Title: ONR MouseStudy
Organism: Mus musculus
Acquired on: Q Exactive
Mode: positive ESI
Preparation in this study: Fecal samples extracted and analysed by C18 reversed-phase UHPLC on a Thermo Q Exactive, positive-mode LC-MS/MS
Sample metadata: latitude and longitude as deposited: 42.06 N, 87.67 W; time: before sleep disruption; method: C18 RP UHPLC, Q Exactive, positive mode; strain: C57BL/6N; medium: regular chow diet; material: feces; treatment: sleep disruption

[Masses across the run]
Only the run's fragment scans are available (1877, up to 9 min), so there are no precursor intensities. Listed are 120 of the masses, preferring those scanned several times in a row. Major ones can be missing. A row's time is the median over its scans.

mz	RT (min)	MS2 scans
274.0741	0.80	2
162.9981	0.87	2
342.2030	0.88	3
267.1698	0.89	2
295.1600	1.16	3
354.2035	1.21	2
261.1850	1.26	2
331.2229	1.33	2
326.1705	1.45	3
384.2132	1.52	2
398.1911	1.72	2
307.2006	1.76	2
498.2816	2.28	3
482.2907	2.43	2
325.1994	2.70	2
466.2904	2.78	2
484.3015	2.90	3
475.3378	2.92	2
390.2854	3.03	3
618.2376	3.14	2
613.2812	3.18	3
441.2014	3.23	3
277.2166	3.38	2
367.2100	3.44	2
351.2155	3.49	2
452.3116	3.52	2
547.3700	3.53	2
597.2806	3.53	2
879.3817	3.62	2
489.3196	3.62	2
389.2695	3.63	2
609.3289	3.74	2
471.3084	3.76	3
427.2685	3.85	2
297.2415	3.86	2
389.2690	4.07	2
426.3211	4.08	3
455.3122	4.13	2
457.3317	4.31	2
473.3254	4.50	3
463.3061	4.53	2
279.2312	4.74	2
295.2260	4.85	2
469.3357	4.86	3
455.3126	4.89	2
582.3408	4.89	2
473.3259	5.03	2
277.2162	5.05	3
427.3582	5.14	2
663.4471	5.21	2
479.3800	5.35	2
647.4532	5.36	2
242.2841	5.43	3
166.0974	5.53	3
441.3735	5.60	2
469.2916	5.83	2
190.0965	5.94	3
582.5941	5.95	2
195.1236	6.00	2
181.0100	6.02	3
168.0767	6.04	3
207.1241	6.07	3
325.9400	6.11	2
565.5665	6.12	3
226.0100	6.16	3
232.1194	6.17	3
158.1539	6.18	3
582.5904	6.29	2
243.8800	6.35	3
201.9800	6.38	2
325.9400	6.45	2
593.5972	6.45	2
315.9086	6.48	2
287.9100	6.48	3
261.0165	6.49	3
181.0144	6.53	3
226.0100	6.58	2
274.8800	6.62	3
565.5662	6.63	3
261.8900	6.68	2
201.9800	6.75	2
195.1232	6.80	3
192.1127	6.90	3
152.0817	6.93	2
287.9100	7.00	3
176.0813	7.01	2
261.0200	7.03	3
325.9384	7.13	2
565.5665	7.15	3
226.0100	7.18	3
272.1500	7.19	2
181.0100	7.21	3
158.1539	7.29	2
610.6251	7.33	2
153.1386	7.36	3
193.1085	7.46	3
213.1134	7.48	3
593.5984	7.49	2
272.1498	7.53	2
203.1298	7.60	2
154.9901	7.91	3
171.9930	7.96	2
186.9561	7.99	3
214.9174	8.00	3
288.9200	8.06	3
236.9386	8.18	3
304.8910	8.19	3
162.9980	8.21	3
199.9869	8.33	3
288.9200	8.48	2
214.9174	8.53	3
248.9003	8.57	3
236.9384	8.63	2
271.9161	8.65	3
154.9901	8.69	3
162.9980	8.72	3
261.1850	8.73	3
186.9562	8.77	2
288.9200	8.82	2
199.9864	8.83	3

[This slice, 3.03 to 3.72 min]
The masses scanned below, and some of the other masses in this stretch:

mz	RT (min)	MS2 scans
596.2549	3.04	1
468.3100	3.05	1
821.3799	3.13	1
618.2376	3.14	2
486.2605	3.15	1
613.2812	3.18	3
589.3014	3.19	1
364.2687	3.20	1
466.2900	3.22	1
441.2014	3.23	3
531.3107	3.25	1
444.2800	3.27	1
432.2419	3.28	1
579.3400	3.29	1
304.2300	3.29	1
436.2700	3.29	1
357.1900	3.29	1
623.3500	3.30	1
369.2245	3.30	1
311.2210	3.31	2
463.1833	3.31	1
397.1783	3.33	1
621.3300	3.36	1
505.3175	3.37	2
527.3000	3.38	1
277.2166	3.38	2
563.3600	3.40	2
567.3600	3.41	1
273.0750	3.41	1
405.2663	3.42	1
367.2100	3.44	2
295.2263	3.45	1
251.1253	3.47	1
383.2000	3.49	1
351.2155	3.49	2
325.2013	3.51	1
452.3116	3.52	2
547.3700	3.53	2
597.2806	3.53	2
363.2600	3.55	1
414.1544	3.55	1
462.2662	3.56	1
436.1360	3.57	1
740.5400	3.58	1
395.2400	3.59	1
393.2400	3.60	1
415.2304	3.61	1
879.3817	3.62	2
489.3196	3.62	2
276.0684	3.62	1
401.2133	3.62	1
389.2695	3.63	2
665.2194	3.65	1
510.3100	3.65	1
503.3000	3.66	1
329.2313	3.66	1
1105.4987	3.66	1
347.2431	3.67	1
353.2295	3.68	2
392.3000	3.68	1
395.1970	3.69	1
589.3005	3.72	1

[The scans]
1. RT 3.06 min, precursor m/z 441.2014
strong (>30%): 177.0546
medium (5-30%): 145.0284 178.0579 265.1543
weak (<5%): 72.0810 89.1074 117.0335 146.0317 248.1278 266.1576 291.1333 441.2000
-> Neutral formula C24H28N2O6 ([M+H]+); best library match Diferuloyl putrescine, SMILES COc1cc(C=CC(=O)NCCCCNC(=O)C=Cc2ccc(O)c(OC)c2)ccc1O.
Annotated peaks:
441.2000 C24H29N2O6+ precursor
291.1333 C15H19N2O4+
265.1543 C14H21N2O3+
248.1278 C14H18NO3+
177.0546 C10H9O3+ feruloyl acylium
145.0284 C9H5O2+
117.0335 C8H5O+

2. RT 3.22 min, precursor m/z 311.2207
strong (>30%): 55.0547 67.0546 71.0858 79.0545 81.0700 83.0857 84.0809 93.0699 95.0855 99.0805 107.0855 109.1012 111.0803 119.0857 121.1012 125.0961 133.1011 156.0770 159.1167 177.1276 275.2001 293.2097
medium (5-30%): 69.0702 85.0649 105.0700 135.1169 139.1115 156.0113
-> Neutral losses: H2O to 293.2097, 2 H2O to 275.2001. Fragments with one fitting formula: 135.1169 C10H15+, 133.1011 C10H13+, 119.0857 C9H11+, 109.1012 C8H13+, 107.0855 C8H11+, 105.0700 C8H9+, 95.0855 C7H11+, 93.0699 C7H9+, 84.0809 C5H10N+, 83.0857 C6H11+, 81.0700 C6H9+, 79.0545 C6H7+, 71.0858 C5H11+, 69.0702 C5H9+, 67.0546 C5H7+, 55.0547 C4H7+. Often a marker: 84.0809 (lysine or pipecolate immonium); isomers are possible.

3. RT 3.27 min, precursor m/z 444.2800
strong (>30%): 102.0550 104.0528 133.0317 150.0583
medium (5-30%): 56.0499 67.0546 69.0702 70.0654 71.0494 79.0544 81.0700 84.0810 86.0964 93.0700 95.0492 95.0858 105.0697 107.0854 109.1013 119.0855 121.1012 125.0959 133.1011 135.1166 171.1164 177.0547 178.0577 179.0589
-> Fragments with one fitting formula: 171.1164 C13H15+, 135.1166 C10H15+, 133.1011 C10H13+, 119.0855 C9H11+, 109.1013 C8H13+, 107.0854 C8H11+, 105.0697 C8H9+, 102.0550 C4H8NO2+, 95.0858 C7H11+, 93.0700 C7H9+, 86.0964 C5H12N+, 84.0810 C5H10N+, 81.0700 C6H9+, 79.0544 C6H7+, 71.0494 C4H7O+, 70.0654 C4H8N+, 69.0702 C5H9+, 67.0546 C5H7+, 56.0499 C3H6N+. Often a marker: 84.0810 (lysine or pipecolate immonium), 70.0654 (proline immonium); isomers are possible. Formula candidates: C23H42NO5S+ 0.17.

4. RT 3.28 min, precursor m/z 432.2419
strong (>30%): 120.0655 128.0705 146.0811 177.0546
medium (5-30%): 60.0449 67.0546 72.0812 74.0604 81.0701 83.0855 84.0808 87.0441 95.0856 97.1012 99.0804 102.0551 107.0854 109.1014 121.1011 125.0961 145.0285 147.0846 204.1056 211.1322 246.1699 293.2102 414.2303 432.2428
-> Best ion formula, uncertain: C21H38NO6S+. This scan alone may not settle the call.
Annotated peaks:
432.2428 C21H38NO6S+ precursor
414.2303 C21H36NO5S+ (loss of H2O)
293.2102 C18H29O3+
246.1699 C12H24NO4+
211.1322 C12H19O3+
204.1056 C9H18NO2S+
177.0546 C10H9O3+
146.0811 C6H12NO3+
145.0285 C9H5O2+
128.0705 C6H10NO2+
125.0961 C8H13O+
120.0655 C4H10NO3+
109.1014 C8H13+
107.0854 C8H11+
102.0551 C4H8NO2+
99.0804 C6H11O+
97.1012 C7H13+
95.0856 C7H11+
87.0441 C4H7O2+
84.0808 C5H10N+
83.0855 C6H11+
81.0701 C6H9+
74.0604 C3H8NO+
72.0812 C4H10N+
67.0546 C5H7+
60.0449 C2H6NO+

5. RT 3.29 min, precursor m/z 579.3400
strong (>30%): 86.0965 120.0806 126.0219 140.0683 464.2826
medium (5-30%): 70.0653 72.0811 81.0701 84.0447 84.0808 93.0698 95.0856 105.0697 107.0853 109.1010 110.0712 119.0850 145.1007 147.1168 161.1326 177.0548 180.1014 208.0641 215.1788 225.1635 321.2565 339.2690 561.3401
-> Fragments with one fitting formula: 161.1326 C12H17+, 147.1168 C11H15+, 145.1007 C11H13+, 120.0806 C8H10N+, 119.0850 C9H11+, 109.1010 C8H13+, 107.0853 C8H11+, 105.0697 C8H9+, 95.0856 C7H11+, 93.0698 C7H9+, 86.0965 C5H12N+, 84.0808 C5H10N+, 84.0447 C4H6NO+, 81.0701 C6H9+, 72.0811 C4H10N+, 70.0653 C4H8N+. Often a marker: 120.0806 (phenylalanine immonium), 86.0965 (leucine or isoleucine immonium), 84.0808 (lysine or pipecolate immonium); isomers are possible.

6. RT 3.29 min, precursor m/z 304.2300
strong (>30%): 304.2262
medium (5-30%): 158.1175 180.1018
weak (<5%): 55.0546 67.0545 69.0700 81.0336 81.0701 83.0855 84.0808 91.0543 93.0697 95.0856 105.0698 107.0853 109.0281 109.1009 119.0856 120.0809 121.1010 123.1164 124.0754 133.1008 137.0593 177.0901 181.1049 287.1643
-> Fragments with one fitting formula: 95.0856 C7H11+, 93.0697 C7H9+, 84.0808 C5H10N+, 83.0855 C6H11+, 81.0701 C6H9+, 69.0700 C5H9+, 67.0545 C5H7+, 55.0546 C4H7+.

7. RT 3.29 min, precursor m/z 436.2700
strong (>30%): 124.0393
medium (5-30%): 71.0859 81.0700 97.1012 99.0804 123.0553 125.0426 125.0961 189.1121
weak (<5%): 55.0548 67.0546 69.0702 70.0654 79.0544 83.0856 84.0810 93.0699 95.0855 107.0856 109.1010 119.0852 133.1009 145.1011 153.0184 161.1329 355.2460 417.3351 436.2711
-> Fragments with one fitting formula: 97.1012 C7H13+, 81.0700 C6H9+, 71.0859 C5H11+. Formula candidates: C24H38NO6+ 0.42.

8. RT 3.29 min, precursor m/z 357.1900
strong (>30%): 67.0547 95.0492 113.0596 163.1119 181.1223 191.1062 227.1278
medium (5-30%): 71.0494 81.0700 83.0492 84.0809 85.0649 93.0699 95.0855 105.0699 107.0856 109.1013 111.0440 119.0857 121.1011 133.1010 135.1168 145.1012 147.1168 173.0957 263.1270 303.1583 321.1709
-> Neutral losses: 3 H2O to 303.1583. Fragments with one fitting formula: 147.1168 C11H15+, 145.1012 C11H13+, 135.1168 C10H15+, 133.1010 C10H13+, 119.0857 C9H11+, 109.1013 C8H13+, 107.0856 C8H11+, 105.0699 C8H9+, 95.0855 C7H11+, 93.0699 C7H9+, 84.0809 C5H10N+, 81.0700 C6H9+, 71.0494 C4H7O+, 67.0547 C5H7+.

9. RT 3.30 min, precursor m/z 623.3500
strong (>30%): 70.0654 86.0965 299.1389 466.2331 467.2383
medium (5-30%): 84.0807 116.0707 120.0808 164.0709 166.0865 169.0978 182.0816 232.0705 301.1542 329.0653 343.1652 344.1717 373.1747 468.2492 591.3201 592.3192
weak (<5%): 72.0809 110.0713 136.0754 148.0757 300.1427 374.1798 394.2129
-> Fragments with one fitting formula: 120.0808 C8H10N+, 116.0707 C5H10NO2+, 86.0965 C5H12N+, 84.0807 C5H10N+, 70.0654 C4H8N+. Often a marker: 86.0965 (leucine or isoleucine immonium), 70.0654 (proline immonium); isomers are possible.

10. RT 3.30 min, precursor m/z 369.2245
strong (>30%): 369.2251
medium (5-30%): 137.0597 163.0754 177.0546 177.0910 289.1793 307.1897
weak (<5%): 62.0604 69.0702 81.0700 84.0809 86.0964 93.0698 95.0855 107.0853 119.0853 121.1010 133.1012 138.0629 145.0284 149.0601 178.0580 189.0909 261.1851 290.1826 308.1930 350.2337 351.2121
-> Fragments with one fitting formula: 133.1012 C10H13+, 119.0853 C9H11+, 107.0853 C8H11+, 95.0855 C7H11+, 93.0698 C7H9+, 86.0964 C5H12N+, 84.0809 C5H10N+, 81.0700 C6H9+, 69.0702 C5H9+, 62.0604 C2H8NO+.

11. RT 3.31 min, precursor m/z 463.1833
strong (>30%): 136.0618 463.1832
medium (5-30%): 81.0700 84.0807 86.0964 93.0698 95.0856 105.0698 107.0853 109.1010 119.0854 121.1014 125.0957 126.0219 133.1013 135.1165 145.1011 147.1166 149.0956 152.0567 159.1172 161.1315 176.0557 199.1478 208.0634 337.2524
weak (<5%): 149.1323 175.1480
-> This mass peaks at the same time as that of scan 1, and the two masses fit one molecule, C24H28N2O6, as [M+H]+ there and [M+Na]+ here. [M+Na]+ of C24H28N2O6; a weak lead is Diferuloyl putrescine, COc1cc(C=CC(=O)NCCCCNC(=O)C=Cc2ccc(O)c(OC)c2)ccc1O or something close to it. Another ion of the same compound would help confirm this.
Annotated peaks:
463.1832 C24H28N2NaO6+ precursor
208.0634 C13H8N2O+•
199.1478 C15H19+
176.0557 C6H10NO5+
175.1480 C13H19+
161.1315 C12H17+
159.1172 C12H15+
149.1323 C11H17+
149.0956 C10H13O+
147.1166 C11H15+
145.1011 C11H13+
135.1165 C10H15+
133.1013 C10H13+
125.0957 C8H13O+
119.0854 C9H11+
109.1010 C8H13+
107.0853 C8H11+
105.0698 C8H9+
95.0856 C7H11+
93.0698 C7H9+
86.0964 C5H12N+
84.0807 C5H10N+
81.0700 C6H9+

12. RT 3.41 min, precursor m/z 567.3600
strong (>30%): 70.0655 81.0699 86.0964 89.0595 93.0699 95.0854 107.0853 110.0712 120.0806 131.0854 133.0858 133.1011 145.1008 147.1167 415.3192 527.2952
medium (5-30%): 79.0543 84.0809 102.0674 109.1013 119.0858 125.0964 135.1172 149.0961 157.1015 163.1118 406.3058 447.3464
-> Fragments with one fitting formula: 157.1015 C12H13+, 147.1167 C11H15+, 145.1008 C11H13+, 135.1172 C10H15+, 133.1011 C10H13+, 131.0854 C10H11+, 125.0964 C8H13O+, 120.0806 C8H10N+, 119.0858 C9H11+, 109.1013 C8H13+, 107.0853 C8H11+, 95.0854 C7H11+, 93.0699 C7H9+, 89.0595 C4H9O2+, 86.0964 C5H12N+, 84.0809 C5H10N+, 81.0699 C6H9+, 79.0543 C6H7+, 70.0655 C4H8N+. Often a marker: 120.0806 (phenylalanine immonium), 89.0595 (polyethylene glycol unit), 84.0809 (lysine or pipecolate immonium); isomers are possible.

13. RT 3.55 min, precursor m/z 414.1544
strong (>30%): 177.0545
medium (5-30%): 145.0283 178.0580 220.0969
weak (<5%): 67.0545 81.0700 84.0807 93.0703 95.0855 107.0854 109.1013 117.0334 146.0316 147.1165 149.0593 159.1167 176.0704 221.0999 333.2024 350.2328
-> Likely formula C22H23NO7 ([M+H]+, ion C22H24NO7+). Likely class: Cinnamic acids and derivatives.
Annotated peaks:
220.0969 C12H14NO3+
177.0545 C10H9O3+
145.0283 C9H5O2+

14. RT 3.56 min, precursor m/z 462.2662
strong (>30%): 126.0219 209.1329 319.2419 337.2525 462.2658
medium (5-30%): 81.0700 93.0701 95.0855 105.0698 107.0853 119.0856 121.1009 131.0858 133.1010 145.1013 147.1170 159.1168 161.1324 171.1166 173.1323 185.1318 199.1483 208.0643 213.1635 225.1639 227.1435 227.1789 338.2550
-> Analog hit: (((7a,12b)-7,12-dihydroxy-24-oxocholan-24-yl)amino)ethanesulfonic acid | CC(CCC(=O)NCCS(=O)(=O)O)C1CCC2C3C(O)CC4CCCCC4(C)C3CC(O)C12C | [M+H-2H2O]+ | delta -2.0157 | -H2. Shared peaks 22, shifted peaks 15. Ion formula C26H40NO4S+. The link is tentative.
Annotated peaks:
462.2658 C26H40NO4S+ precursor
337.2525 C24H33O+
319.2419 C24H31+
227.1789 C17H23+
227.1435 C16H19O+
225.1639 C17H21+
213.1635 C16H21+
209.1329 C16H17+
208.0643 C7H14NO4S+
199.1483 C15H19+
185.1318 C14H17+
173.1323 C13H17+
171.1166 C13H15+
161.1324 C12H17+
159.1168 C12H15+
147.1170 C11H15+
145.1013 C11H13+
133.1010 C10H13+
131.0858 C10H11+
126.0219 C2H8NO3S+
119.0856 C9H11+
107.0853 C8H11+
105.0698 C8H9+
95.0855 C7H11+
93.0701 C7H9+
81.0700 C6H9+

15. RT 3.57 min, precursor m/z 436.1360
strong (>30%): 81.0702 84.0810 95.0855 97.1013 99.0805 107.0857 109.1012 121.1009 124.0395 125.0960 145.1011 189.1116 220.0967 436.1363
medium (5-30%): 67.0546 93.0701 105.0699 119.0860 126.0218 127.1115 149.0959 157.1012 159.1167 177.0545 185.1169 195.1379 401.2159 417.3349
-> Appears at about the same time as scan 13, and the two masses fit one molecule, C22H23NO7, as [M+H]+ there and [M+Na]+ here. The ion is then C22H23NNaO7+.
Annotated peaks:
436.1363 C22H23NNaO7+ precursor
220.0967 C12H14NO3+
195.1379 C12H19O2+
189.1116 C9H17O4+
185.1169 C10H17O3+
177.0545 C10H9O3+
159.1167 C12H15+
157.1012 C12H13+
149.0959 C10H13O+
145.1011 C11H13+
127.1115 C8H15O+
125.0960 C8H13O+
124.0395 C6H6NO2+
119.0860 C9H11+
109.1012 C8H13+
107.0857 C8H11+
105.0699 C8H9+
99.0805 C6H11O+
97.1013 C7H13+
95.0855 C7H11+
93.0701 C7H9+
84.0810 C5H10N+
81.0702 C6H9+
67.0546 C5H7+

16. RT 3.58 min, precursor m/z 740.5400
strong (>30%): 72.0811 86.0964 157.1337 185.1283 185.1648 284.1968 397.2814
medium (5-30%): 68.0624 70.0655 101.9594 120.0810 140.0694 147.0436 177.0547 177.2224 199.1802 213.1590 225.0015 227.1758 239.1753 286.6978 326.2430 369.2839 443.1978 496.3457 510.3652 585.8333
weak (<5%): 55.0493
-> Fragments with one fitting formula: 120.0810 C8H10N+, 86.0964 C5H12N+, 72.0811 C4H10N+, 70.0655 C4H8N+. Often a marker: 86.0964 (leucine or isoleucine immonium), 70.0655 (proline immonium); isomers are possible.

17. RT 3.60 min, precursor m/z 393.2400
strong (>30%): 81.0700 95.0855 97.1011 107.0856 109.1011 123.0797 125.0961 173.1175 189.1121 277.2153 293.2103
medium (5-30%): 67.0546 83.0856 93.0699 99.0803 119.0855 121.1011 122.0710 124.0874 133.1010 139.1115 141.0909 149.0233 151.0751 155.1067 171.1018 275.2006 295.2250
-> Fragments with one fitting formula: 133.1010 C10H13+, 122.0710 C6H8N3+, 119.0855 C9H11+, 109.1011 C8H13+, 107.0856 C8H11+, 97.1011 C7H13+, 95.0855 C7H11+, 93.0699 C7H9+, 83.0856 C6H11+, 81.0700 C6H9+, 67.0546 C5H7+. Formula candidates: C19H38O6P+ 0.47.

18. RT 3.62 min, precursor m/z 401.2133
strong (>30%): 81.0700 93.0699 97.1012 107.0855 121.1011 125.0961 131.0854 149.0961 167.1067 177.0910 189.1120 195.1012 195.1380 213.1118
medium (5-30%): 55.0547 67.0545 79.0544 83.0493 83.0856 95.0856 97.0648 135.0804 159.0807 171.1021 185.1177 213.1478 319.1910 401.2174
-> Likely formula C20H32O8 ([M+H]+, ion C20H33O8+).
Annotated peaks:
401.2174 C20H33O8+ precursor
319.1910 C19H27O4+
213.1478 C12H21O3+
213.1118 C11H17O4+
195.1380 C12H19O2+
195.1012 C11H15O3+
189.1120 C9H17O4+
185.1177 C10H17O3+
177.0910 C11H13O2+
171.1021 C9H15O3+
167.1067 C10H15O2+
159.0807 C11H11O+
149.0961 C10H13O+
135.0804 C9H11O+
131.0854 C10H11+
125.0961 C8H13O+
107.0855 C8H11+
97.1012 C7H13+
97.0648 C6H9O+
95.0856 C7H11+
93.0699 C7H9+
83.0856 C6H11+
83.0493 C5H7O+
81.0700 C6H9+
79.0544 C6H7+
67.0545 C5H7+
55.0547 C4H7+

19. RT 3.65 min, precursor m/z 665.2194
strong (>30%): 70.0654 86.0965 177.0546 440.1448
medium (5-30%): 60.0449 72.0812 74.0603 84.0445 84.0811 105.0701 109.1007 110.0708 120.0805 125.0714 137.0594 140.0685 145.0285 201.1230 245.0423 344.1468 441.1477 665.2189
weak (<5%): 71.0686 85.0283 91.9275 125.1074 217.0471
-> Fragments with one fitting formula: 125.0714 C6H9N2O+, 120.0805 C8H10N+, 110.0708 C5H8N3+, 109.1007 C8H13+, 105.0701 C8H9+, 86.0965 C5H12N+, 84.0811 C5H10N+, 84.0445 C4H6NO+, 74.0603 C3H8NO+, 72.0812 C4H10N+, 70.0654 C4H8N+, 60.0449 C2H6NO+. Often a marker: 86.0965 (leucine or isoleucine immonium), 84.0811 (lysine or pipecolate immonium), 70.0654 (proline immonium); isomers are possible.

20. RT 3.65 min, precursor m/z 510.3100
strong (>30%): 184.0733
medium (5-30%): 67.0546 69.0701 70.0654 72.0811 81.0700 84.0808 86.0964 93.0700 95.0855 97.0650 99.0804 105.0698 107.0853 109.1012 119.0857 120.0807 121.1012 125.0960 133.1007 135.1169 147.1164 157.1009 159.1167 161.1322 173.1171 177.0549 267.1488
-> Fragments with one fitting formula: 161.1322 C12H17+, 159.1167 C12H15+, 157.1009 C12H13+, 147.1164 C11H15+, 135.1169 C10H15+, 133.1007 C10H13+, 120.0807 C8H10N+, 119.0857 C9H11+, 109.1012 C8H13+, 107.0853 C8H11+, 105.0698 C8H9+, 95.0855 C7H11+, 93.0700 C7H9+, 86.0964 C5H12N+, 84.0808 C5H10N+, 81.0700 C6H9+, 72.0811 C4H10N+, 70.0654 C4H8N+, 69.0701 C5H9+, 67.0546 C5H7+. Often a marker: 120.0807 (phenylalanine immonium), 84.0808 (lysine or pipecolate immonium); isomers are possible. Formula candidates: C24H48NO8S+ 0.40.

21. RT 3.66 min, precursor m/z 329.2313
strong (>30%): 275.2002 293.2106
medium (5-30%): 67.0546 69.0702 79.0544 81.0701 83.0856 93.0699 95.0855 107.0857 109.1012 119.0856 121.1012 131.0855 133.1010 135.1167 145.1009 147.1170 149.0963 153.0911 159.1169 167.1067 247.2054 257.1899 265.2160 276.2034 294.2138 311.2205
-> Composition C18H33O5+; not identified further. Likely class: Fatty Acyls.
Annotated peaks:
311.2205 C18H31O4+ (loss of H2O)
293.2106 C18H29O3+ (loss of 2 H2O)
275.2002 C18H27O2+ (loss of 3 H2O)
265.2160 C17H29O2+ (loss of CH2O2 + H2O)
257.1899 C18H25O+
247.2054 C17H27O+
167.1067 C10H15O2+
159.1169 C12H15+
153.0911 C9H13O2+
149.0963 C10H13O+
147.1170 C11H15+
145.1009 C11H13+
135.1167 C10H15+
133.1010 C10H13+
131.0855 C10H11+
119.0856 C9H11+
109.1012 C8H13+
107.0857 C8H11+
95.0855 C7H11+
93.0699 C7H9+
83.0856 C6H11+
81.0701 C6H9+
79.0544 C6H7+
69.0702 C5H9+
67.0546 C5H7+

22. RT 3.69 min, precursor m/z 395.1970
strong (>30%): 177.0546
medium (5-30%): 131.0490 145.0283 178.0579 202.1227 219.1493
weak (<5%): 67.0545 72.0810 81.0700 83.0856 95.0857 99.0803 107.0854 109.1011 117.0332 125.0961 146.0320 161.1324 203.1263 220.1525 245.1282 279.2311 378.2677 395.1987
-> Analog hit: Diferuloyl putrescine | COc1cc(C=CC(=O)NCCCCNC(=O)C=Cc2ccc(O)c(OC)c2)ccc1O | [M+H]+ | delta -46.0055 | -CH2O2. 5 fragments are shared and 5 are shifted. Ion C23H27N2O4+, neutral C23H26N2O4. The scaffold is a hypothesis.
Annotated peaks:
395.1987 C23H27N2O4+ precursor
245.1282 C14H17N2O2+
219.1493 C13H19N2O+
202.1227 C13H16NO+
177.0546 C10H9O3+
145.0283 C9H5O2+
131.0490 C9H7O+
117.0332 C8H5O+

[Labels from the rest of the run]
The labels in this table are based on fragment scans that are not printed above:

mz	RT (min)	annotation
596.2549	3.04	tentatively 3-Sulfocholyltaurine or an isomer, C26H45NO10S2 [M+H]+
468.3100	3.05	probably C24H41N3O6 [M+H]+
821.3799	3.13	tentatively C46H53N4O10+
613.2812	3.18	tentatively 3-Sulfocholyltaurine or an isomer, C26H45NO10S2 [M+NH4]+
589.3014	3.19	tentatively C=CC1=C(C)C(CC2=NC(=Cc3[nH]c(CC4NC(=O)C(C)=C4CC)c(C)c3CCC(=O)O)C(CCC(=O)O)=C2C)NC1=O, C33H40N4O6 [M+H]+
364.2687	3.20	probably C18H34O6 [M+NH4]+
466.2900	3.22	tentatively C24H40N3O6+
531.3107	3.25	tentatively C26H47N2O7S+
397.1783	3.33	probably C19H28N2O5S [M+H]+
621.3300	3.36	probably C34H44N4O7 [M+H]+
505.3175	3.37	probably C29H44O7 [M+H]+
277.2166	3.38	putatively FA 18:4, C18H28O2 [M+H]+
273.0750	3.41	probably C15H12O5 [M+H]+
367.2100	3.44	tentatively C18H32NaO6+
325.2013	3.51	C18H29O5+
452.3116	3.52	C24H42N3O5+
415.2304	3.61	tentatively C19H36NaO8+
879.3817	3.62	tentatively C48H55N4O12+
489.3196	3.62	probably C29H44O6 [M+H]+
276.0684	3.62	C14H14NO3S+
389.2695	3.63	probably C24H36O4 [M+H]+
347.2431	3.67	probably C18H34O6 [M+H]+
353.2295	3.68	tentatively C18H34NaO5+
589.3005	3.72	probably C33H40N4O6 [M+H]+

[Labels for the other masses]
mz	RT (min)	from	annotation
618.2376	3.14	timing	probably [M+Na]+ of the molecule that gives 613.2812 (tentatively 3-Sulfocholyltaurine or an isomer)
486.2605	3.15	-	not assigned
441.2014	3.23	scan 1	putatively Diferuloyl putrescine, C24H28N2O6 [M+H]+
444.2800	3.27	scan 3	not assigned
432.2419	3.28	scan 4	tentatively C21H38NO6S+
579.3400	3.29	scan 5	not assigned
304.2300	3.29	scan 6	not assigned
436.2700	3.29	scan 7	not assigned
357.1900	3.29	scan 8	not assigned
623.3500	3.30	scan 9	not assigned
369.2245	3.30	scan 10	not assigned
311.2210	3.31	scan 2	not assigned
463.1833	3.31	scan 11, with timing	probably [M+Na]+ of the molecule that gives 441.2014 (putatively Diferuloyl putrescine)
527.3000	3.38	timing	probably [M+Na]+ of the molecule that gives 505.3175 (C29H44O7)
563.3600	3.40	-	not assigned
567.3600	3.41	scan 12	not assigned
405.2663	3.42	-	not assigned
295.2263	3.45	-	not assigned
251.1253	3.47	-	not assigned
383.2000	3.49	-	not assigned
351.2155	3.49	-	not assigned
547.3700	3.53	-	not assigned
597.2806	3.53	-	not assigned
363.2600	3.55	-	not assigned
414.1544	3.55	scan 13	probably C22H23NO7 [M+H]+
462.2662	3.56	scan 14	C26H40NO4S+
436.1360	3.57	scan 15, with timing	probably [M+Na]+ of the molecule that gives 414.1544 (C22H23NO7)
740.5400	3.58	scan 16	not assigned
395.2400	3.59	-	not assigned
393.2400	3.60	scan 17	not assigned
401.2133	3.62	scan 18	probably C20H32O8 [M+H]+
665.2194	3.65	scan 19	not assigned
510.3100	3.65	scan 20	not assigned
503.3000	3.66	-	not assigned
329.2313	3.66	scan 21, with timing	probably [M+H-H2O]+ of the molecule that gives 347.2431 (C18H34O6)
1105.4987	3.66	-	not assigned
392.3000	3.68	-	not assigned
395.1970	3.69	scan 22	probably C23H26N2O4 [M+H]+

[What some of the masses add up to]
- At 3.18 min, 2 masses probably come from one molecule, tentatively 3-Sulfocholyltaurine or an isomer (C26H45NO10S2): 613.2812 [M+NH4]+ and 618.2376 [M+Na]+.
- At 3.23 min, 2 masses probably come from one molecule, putatively Diferuloyl putrescine (C24H28N2O6): 441.2014 [M+H]+ and 463.1833 [M+Na]+.
- At 3.37 min, 2 masses probably come from one molecule, C29H44O7: 505.3175 [M+H]+ and 527.3000 [M+Na]+.
- At 3.55 min, 2 masses probably come from one molecule, C22H23NO7: 414.1544 [M+H]+ and 436.1360 [M+Na]+.
- At 3.67 min, 2 masses probably come from one molecule, C18H34O6: 347.2431 [M+H]+ and 329.2313 [M+H-H2O]+.